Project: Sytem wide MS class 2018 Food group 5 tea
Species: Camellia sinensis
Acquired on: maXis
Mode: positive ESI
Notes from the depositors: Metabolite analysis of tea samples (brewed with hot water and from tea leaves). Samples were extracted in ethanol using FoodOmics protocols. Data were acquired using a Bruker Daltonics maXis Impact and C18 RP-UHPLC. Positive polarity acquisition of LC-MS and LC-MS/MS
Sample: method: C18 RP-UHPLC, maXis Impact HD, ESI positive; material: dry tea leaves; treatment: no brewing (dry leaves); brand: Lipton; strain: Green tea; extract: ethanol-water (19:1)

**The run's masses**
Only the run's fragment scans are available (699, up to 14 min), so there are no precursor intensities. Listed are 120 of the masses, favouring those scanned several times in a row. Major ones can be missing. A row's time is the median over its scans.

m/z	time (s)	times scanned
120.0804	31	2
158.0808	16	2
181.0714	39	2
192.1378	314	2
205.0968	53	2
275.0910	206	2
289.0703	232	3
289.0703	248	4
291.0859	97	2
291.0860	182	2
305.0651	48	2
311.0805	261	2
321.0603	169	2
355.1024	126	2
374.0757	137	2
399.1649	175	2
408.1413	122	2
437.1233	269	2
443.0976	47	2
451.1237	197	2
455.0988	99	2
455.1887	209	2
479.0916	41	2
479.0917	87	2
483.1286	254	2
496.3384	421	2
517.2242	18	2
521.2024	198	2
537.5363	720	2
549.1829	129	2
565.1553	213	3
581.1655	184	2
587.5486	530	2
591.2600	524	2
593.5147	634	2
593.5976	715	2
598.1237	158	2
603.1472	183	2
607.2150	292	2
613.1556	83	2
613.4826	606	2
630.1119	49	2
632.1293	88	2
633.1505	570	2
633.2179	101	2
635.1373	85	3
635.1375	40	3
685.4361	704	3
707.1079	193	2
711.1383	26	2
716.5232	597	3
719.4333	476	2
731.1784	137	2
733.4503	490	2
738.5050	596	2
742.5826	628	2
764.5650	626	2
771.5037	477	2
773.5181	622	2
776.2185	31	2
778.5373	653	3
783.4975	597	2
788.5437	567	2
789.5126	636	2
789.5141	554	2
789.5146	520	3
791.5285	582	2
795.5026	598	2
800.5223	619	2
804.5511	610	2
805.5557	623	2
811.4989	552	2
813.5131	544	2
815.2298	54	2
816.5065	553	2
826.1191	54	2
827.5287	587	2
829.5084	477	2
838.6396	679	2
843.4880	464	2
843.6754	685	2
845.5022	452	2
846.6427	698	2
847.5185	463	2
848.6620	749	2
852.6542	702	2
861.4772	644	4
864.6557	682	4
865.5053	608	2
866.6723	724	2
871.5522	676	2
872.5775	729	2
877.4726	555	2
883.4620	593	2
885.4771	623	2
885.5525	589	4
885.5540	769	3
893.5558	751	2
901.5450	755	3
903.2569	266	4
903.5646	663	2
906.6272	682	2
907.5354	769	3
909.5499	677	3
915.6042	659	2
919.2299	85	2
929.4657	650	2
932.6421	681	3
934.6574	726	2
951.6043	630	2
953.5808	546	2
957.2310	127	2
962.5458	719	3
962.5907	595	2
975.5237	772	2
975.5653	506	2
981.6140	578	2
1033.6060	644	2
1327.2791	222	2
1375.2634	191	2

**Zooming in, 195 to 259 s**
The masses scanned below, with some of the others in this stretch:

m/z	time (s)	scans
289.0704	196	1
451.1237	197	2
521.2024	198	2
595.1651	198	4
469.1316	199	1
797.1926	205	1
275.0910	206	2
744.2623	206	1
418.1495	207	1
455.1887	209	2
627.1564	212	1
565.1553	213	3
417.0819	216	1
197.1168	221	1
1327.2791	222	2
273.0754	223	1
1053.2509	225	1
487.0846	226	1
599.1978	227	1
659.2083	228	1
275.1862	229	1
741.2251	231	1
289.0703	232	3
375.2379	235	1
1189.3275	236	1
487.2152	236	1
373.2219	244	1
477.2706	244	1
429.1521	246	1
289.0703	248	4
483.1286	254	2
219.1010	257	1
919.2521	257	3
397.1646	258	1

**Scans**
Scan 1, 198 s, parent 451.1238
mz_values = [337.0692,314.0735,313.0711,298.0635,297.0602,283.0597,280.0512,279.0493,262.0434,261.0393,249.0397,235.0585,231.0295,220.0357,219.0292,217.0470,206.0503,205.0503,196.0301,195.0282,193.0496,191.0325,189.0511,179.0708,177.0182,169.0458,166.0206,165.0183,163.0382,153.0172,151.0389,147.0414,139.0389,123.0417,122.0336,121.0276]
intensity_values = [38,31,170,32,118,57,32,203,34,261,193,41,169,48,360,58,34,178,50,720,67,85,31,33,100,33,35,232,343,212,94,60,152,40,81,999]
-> [M+H]+ of C21H22O11; best candidate, uncertain: 6C-glucosyl-2-hydroxynaringenin, O=C(CC(=O)c1c(O)cc(O)c(C2OC(CO)C(O)C(O)C2O)c1O)c1ccc(O)cc1. Confidence 0.55.
Assigned peaks:
121.0276 C7H5O2+
139.0389 C7H7O3+
151.0389 C8H7O3+
153.0172 C7H5O4+
163.0382 C9H7O3+
165.0183 C8H5O4+
177.0182 C9H5O4+
191.0325 C10H7O4+
193.0496 C10H9O4+
195.0282 C9H7O5+
219.0292 C11H7O5+
235.0585 C12H11O5+
249.0397 C12H9O6+
261.0393 C13H9O6+
279.0493 C13H11O7+
283.0597 C16H11O5+
297.0602 C13H13O8+
313.0711 C17H13O6+
Ranked candidates for C21H22O11 [M+H]+:
6C-glucosyl-2-hydroxynaringenin, O=C(CC(=O)c1c(O)cc(O)c(C2OC(CO)C(O)C(O)C2O)c1O)c1ccc(O)cc1, p=0.55
O=C1CC(O)(c2ccc(O)cc2)Oc2c1c(O)cc(O)c2C1OC(CO)C(O)C(O)C1O, p=0.05
something else, p=0.40

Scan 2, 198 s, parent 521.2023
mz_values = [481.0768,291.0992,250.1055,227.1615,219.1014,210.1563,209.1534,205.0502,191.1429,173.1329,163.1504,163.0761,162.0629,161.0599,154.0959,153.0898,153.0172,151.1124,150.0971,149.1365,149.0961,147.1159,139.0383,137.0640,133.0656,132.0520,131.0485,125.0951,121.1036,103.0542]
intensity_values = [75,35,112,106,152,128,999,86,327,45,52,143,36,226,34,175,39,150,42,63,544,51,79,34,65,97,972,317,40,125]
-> The ion is C26H33O11+. Confidence 0.94.
Assigned peaks:
103.0542 C8H7+
125.0951 C8H13O+
131.0485 C9H7O+
139.0383 C7H7O3+
147.1159 C11H15+
149.0961 C10H13O+
153.0898 C9H13O2+
161.0599 C10H9O2+
173.1329 C13H17+
191.1429 C13H19O+
209.1534 C13H21O2+
219.1014 C13H15O3+

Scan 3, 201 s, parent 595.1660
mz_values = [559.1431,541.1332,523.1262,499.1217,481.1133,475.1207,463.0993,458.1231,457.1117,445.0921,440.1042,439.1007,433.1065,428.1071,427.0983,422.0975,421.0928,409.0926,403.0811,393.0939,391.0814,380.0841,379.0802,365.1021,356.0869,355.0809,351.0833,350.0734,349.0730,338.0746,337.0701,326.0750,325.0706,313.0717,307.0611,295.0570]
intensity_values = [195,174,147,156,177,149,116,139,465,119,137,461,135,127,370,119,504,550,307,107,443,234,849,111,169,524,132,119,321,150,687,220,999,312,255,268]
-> The ion is C27H31O15+.

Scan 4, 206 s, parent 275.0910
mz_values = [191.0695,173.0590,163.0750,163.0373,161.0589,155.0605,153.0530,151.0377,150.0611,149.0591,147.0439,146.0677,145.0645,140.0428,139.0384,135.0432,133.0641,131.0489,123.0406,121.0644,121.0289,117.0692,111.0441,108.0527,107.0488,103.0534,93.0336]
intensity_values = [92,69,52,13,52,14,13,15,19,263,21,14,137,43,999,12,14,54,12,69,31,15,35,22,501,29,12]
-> [M+H]+, C15H14O5, Oc1ccc(C2Oc3cc(O)cc(O)c3CC2O)cc1, Afzelechin [level 2]. Compound class: Flavonoids.
Assigned peaks:
93.0336 C6H5O+ from *c1ccc(O)cc1
103.0534 C8H7+
107.0488 C7H7O+ hydroxybenzyl
111.0441 C6H7O2+
117.0692 C9H9+
121.0644 C8H9O+
135.0432 C8H7O2+
139.0384 C7H7O3+
145.0645 C10H9O+
147.0439 C9H7O2+
149.0591 C9H9O2+
161.0589 C10H9O2+
163.0750 C10H11O2+
173.0590 C11H9O2+
191.0695 C11H11O3+ loss of C4H4O2

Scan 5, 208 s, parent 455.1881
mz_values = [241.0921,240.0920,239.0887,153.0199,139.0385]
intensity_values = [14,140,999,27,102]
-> Reads as metal adduct ion. Confidence 0.53.

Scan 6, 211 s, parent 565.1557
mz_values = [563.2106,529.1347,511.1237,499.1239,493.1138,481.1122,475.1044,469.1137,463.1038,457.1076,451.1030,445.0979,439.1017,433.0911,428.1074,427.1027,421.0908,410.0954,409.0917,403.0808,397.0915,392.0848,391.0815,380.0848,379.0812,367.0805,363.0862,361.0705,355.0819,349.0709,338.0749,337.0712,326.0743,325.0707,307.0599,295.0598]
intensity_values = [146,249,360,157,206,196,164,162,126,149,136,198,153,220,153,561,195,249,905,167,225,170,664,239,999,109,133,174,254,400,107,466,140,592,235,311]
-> The ion is C26H29O14+. Confidence 1.00. Class: Flavonoids.
Assigned peaks:
295.0598 C17H11O5+
307.0599 C18H11O5+
325.0707 C18H13O6+
337.0712 C19H13O6+
355.0819 C19H15O7+
367.0805 C20H15O7+
397.0915 C21H17O8+
403.0808 C23H15O7+
421.0908 C23H17O8+
427.1027 C22H19O9+
433.0911 C24H17O8+
439.1017 C23H19O9+
445.0979 C18H21O13+
451.1030 C24H19O9+
469.1137 C24H21O10+
475.1044 C19H23O14+ loss of C7H6
481.1122 C25H21O10+
493.1138 C26H21O10+
499.1239 C25H23O11+
511.1237 C26H23O11+ loss of 3 H2O
529.1347 C26H25O12+ loss of 2 H2O

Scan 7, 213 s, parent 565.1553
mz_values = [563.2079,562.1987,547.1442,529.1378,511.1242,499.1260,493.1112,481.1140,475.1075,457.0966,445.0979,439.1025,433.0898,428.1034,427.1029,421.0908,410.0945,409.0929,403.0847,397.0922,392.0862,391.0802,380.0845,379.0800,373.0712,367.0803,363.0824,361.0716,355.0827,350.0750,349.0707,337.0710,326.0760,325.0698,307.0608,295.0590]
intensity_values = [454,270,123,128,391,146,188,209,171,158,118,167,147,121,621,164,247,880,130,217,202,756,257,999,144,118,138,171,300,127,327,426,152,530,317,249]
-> The ion is C26H29O14+.

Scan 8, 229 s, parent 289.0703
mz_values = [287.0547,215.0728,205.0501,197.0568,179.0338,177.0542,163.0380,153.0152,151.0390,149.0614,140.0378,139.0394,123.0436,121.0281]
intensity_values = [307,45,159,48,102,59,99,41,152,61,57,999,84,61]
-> The ion is C15H13O6+. Confidence 1.00. Class: Flavonoids.
Assigned peaks:
121.0281 C7H5O2+
123.0436 C7H7O2+
139.0394 C7H7O3+
151.0390 C8H7O3+
163.0380 C9H7O3+
177.0542 C10H9O3+
179.0338 C9H7O4+

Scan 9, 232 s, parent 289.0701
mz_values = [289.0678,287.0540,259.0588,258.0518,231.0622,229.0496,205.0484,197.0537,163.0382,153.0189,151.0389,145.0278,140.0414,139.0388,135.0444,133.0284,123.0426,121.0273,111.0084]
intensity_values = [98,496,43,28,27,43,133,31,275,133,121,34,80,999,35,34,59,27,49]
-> The ion is C15H13O6+. Confidence 1.00. Class: Flavonoids.
Assigned peaks:
139.0388 C7H7O3+
151.0389 C8H7O3+
163.0382 C9H7O3+
205.0484 C11H9O4+ loss of C4H4O2
229.0496 C13H9O4+ loss of C2H4O2
259.0588 C14H11O5+ loss of CH2O
289.0678 C15H13O6+ (precursor)

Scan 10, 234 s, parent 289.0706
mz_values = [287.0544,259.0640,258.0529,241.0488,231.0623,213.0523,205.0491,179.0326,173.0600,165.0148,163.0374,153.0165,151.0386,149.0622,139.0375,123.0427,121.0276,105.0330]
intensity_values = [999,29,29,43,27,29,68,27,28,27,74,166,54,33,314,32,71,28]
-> C15H13O6+; most likely C15H12O6 as [M+H]+. No structure assigned.

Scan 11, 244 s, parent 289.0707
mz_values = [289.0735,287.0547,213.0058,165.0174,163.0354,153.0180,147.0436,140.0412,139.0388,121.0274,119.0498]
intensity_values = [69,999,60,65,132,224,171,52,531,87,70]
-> C15H13O6+; most likely C15H12O6 as [M+H]+. No structure assigned.

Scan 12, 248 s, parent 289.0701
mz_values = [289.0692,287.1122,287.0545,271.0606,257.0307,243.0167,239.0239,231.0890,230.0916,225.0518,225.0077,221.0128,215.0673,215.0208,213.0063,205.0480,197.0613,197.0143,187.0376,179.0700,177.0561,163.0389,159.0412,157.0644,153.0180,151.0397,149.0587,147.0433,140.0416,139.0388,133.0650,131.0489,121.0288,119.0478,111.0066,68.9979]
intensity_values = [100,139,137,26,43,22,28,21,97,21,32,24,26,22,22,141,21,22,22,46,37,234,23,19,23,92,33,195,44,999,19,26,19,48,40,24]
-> C15H13O6+; most likely C15H12O6 as [M+H]+. No structure assigned. Confidence 0.95.
Assigned peaks:
119.0478 C8H7O+
139.0388 C7H7O3+
147.0433 C9H7O2+
163.0389 C9H7O3+
205.0480 C11H9O4+ loss of C4H4O2
289.0692 C15H13O6+ (precursor)
Ranked candidates:
Epigallocatechin, Oc1cc(O)c2c(c1)OC(c1cc(O)c(O)c(O)c1)C(O)C2 as [M+H-H2O]+, p=0.13
4-(5,7-dihydroxy-2H-chromen-3-yl)benzene-1,2,3-triol, Oc1cc(O)c2c(c1)OCC(c1ccc(O)c(O)c1O)=C2 as [M+H]+, p=0.08
2-(3,4-dihydroxyphenyl)-2H-chromene-3,5,7-triol, OC1=Cc2c(O)cc(O)cc2OC1c1ccc(O)c(O)c1 as [M+H]+, p=0.08
Oc1cc(O)c2c(c1)OC(c1cc(O)c(O)c(O)c1)=CC2 as [M+H]+ (in silico), p=0.04
something else, p=0.67

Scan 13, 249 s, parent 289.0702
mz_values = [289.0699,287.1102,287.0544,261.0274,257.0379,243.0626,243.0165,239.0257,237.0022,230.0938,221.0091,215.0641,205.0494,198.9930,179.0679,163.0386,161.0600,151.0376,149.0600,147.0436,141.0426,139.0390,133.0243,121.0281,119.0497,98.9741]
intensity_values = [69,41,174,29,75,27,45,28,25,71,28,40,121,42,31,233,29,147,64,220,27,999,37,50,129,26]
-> C15H13O6+; most likely C15H12O6 as [M+H]+. No structure assigned. Confidence 0.96.
Assigned peaks:
119.0497 C8H7O+
121.0281 C7H5O2+
139.0390 C7H7O3+
147.0436 C9H7O2+
149.0600 C9H9O2+
151.0376 C8H7O3+
163.0386 C9H7O3+
205.0494 C11H9O4+ loss of C4H4O2
289.0699 C15H13O6+ (precursor)
Ranked candidates:
Epigallocatechin, Oc1cc(O)c2c(c1)OC(c1cc(O)c(O)c(O)c1)C(O)C2 as [M+H-H2O]+, p=0.13
4-(5,7-dihydroxy-2H-chromen-3-yl)benzene-1,2,3-triol, Oc1cc(O)c2c(c1)OCC(c1ccc(O)c(O)c1O)=C2 as [M+H]+, p=0.08
2-(3,4-dihydroxyphenyl)-2H-chromene-3,5,7-triol, OC1=Cc2c(O)cc(O)cc2OC1c1ccc(O)c(O)c1 as [M+H]+, p=0.08
Oc1cc(O)c2c(c1)OC(c1cc(O)c(O)c(O)c1)=CC2 as [M+H]+ (in silico), p=0.04
something else, p=0.67

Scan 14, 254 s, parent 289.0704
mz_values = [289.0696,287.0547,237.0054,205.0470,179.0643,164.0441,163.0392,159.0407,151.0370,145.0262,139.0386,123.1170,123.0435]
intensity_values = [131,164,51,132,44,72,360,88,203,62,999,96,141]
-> C15H13O6+; most likely C15H12O6 as [M+H]+. No structure assigned. This scan alone may not settle the call. Confidence 0.86.
Assigned peaks:
123.0435 C7H7O2+
139.0386 C7H7O3+
163.0392 C9H7O3+
289.0696 C15H13O6+ (precursor)
Ranked candidates:
Epigallocatechin, Oc1cc(O)c2c(c1)OC(c1cc(O)c(O)c(O)c1)C(O)C2 as [M+H-H2O]+, p=0.10
4-(5,7-dihydroxy-2H-chromen-3-yl)benzene-1,2,3-triol, Oc1cc(O)c2c(c1)OCC(c1ccc(O)c(O)c1O)=C2 as [M+H]+, p=0.07
2-(3,4-dihydroxyphenyl)-2H-chromene-3,5,7-triol, OC1=Cc2c(O)cc(O)cc2OC1c1ccc(O)c(O)c1 as [M+H]+, p=0.06
Oc1cc(O)c2c(c1)OC(c1cc(O)c(O)c(O)c1)=CC2 as [M+H]+ (in silico), p=0.03
something else, p=0.74

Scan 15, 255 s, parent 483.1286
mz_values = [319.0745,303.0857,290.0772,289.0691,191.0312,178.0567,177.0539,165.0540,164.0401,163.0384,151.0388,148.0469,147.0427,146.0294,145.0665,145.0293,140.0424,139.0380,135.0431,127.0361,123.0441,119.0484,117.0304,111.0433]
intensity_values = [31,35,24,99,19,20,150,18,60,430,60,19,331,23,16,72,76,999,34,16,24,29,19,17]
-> Tentatively Epigallocatechin-3-O-ferulate, COc1cc(C=CC(=O)OC2Cc3c(O)cc(O)cc3OC2c2cc(O)c(O)c(O)c2)ccc1O or a related isomer (C25H22O10, [M+H]+). Confidence 0.52. Class: Flavonoids.
Assigned peaks:
139.0380 C7H7O3+
147.0427 C9H7O2+
151.0388 C8H7O3+
163.0384 C9H7O3+
177.0539 C10H9O3+
289.0691 C15H13O6+
Ranked candidates for C25H22O10 [M+H]+:
Epigallocatechin-3-O-ferulate, COc1cc(C=CC(=O)OC2Cc3c(O)cc(O)cc3OC2c2cc(O)c(O)c(O)c2)ccc1O, p=0.36
something else, p=0.64

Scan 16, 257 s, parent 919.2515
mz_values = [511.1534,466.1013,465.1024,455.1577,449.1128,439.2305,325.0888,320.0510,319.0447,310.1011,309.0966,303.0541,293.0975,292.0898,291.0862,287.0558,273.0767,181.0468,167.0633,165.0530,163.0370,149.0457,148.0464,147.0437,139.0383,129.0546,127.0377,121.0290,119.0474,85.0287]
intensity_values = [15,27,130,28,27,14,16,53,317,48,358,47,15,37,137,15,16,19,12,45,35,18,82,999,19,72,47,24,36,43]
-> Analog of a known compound (CC1OC(OC2C(Oc3c(-c4ccc(O)cc4)oc4cc(OC5OC(CO)C(O)C(OC6OC(CO)C(O)C(O)C6O)C5OC(=O)C=Cc5ccc(O)cc5)cc(O)c4c3=O)OC(CO)C(O)C2O)C(O)C(O)C1O); mass difference -146.0579, -C6H10O4. Ion C42H47O23+, neutral C42H46O23. Treat the relationship as a lead only.
Assigned peaks:
85.0287 C4H5O2+
127.0377 C6H7O3+
129.0546 C6H9O3+
147.0437 C9H7O2+
291.0862 C15H15O6+
303.0541 C8H15O12+
309.0966 C15H17O7+
325.0888 C15H17O8+
449.1128 C14H25O16+

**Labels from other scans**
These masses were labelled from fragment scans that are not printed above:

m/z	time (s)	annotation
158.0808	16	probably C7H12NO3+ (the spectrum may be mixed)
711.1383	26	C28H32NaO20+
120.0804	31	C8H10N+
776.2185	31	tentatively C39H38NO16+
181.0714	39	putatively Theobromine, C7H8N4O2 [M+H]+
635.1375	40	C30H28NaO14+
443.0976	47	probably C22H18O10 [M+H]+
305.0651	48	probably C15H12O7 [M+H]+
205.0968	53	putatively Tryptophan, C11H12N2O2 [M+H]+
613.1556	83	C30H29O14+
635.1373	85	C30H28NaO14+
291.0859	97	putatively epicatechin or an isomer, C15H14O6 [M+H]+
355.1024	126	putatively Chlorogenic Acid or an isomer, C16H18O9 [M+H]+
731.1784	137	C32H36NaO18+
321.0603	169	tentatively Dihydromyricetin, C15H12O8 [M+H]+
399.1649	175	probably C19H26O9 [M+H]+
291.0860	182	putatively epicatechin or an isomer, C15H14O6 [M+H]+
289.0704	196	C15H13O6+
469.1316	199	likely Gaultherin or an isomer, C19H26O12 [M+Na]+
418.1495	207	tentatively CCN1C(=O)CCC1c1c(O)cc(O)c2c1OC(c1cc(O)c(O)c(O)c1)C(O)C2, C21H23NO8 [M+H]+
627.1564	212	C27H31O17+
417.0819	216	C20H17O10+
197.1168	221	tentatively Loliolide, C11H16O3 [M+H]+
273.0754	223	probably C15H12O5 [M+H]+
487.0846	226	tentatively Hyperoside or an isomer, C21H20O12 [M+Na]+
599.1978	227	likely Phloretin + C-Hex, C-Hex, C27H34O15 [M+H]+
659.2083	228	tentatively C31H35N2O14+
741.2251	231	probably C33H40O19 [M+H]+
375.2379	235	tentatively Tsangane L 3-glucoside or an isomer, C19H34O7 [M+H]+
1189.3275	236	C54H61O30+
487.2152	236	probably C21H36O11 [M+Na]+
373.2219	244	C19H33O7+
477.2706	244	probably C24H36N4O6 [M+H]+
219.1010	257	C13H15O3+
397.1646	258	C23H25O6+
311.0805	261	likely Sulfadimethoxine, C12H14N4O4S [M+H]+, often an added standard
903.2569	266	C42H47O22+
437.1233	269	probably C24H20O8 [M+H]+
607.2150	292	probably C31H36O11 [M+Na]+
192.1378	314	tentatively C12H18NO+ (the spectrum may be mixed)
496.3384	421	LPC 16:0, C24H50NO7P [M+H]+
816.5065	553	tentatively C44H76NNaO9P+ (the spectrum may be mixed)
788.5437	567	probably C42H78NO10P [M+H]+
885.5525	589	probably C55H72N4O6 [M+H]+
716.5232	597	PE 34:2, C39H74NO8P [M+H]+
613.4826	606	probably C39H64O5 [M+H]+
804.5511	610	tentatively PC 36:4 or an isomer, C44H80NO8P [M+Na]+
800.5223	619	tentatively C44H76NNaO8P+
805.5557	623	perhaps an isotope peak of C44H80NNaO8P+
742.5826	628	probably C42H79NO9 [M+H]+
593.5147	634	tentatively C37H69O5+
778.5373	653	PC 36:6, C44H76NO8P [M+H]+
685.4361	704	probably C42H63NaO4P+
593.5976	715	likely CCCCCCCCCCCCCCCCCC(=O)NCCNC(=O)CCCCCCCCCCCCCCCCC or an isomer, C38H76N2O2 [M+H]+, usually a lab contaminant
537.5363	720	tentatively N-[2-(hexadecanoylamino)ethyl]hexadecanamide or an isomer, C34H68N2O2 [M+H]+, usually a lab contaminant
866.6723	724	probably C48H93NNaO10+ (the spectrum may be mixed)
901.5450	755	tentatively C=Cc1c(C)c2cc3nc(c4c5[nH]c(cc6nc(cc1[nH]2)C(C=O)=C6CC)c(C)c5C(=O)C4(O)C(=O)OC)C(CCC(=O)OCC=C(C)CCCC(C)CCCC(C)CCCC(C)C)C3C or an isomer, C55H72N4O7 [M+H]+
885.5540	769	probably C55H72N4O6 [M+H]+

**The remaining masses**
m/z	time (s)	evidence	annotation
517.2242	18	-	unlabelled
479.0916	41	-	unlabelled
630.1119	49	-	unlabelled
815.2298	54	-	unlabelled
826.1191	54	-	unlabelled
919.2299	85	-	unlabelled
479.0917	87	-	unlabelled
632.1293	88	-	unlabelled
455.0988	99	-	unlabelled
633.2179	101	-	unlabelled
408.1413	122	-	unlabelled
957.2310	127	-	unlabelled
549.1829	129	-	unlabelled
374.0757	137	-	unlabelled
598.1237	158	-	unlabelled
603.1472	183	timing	probably [2M+Na]+ of the molecule that gives 291.0860 (putatively epicatechin or an isomer)
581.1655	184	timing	probably [2M+H]+ of the molecule that gives 291.0860 (putatively epicatechin or an isomer)
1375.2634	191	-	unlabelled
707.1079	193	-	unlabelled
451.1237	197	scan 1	tentatively 6C-glucosyl-2-hydroxynaringenin, C21H22O11 [M+H]+
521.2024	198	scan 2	C26H33O11+
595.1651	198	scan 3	probably C27H31O15+
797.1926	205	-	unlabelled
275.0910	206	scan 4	putatively Afzelechin, C15H14O5 [M+H]+
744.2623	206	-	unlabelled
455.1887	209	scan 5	probably a metal adduct ion
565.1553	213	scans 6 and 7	C26H29O14+
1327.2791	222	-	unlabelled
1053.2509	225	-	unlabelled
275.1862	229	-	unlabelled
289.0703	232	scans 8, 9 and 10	probably C15H12O6 [M+H]+
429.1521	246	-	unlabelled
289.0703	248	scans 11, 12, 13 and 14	probably C15H12O6 [M+H]+
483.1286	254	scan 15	tentatively Epigallocatechin-3-O-ferulate or an isomer, C25H22O10 [M+H]+
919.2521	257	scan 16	C42H47O23+
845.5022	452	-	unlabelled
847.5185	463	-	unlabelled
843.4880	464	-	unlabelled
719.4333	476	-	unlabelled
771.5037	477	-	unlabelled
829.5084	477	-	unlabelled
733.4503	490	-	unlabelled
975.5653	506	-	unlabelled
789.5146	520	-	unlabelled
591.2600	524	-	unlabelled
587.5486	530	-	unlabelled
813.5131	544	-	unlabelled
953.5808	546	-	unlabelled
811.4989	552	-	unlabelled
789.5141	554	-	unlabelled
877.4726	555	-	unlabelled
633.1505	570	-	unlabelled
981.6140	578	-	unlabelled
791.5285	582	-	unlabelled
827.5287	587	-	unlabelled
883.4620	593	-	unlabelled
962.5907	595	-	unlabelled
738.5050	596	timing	probably [M+Na]+ of the molecule that gives 716.5232 (PE 34:2)
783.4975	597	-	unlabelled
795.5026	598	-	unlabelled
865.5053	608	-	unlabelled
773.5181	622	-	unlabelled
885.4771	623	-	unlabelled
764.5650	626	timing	probably [M+Na]+ of the molecule that gives 742.5826 (C42H79NO9)
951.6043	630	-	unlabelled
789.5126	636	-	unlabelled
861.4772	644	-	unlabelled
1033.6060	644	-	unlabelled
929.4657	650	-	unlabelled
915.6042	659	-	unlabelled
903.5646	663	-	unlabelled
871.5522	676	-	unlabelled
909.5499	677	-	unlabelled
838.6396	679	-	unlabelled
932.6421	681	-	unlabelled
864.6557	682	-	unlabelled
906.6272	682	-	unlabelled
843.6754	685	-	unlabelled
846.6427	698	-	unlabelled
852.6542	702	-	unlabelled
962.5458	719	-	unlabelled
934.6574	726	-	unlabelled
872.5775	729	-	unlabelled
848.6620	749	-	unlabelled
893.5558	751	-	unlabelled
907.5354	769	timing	probably [M+Na]+ of the molecule that gives 885.5540 (C55H72N4O6)
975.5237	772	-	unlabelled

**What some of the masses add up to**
- At 182 s, 3 masses probably come from one molecule, putatively epicatechin or an isomer (C15H14O6): 291.0860 [M+H]+, 581.1655 [2M+H]+ and 603.1472 [2M+Na]+.
- At 597 s, 2 masses probably come from one molecule, PE 34:2 (C39H74NO8P): 716.5232 [M+H]+ and 738.5050 [M+Na]+.
- At 628 s, 2 masses probably come from one molecule, C42H79NO9: 742.5826 [M+H]+ and 764.5650 [M+Na]+.
- At 769 s, 2 masses probably come from one molecule, C55H72N4O6: 885.5540 [M+H]+ and 907.5354 [M+Na]+.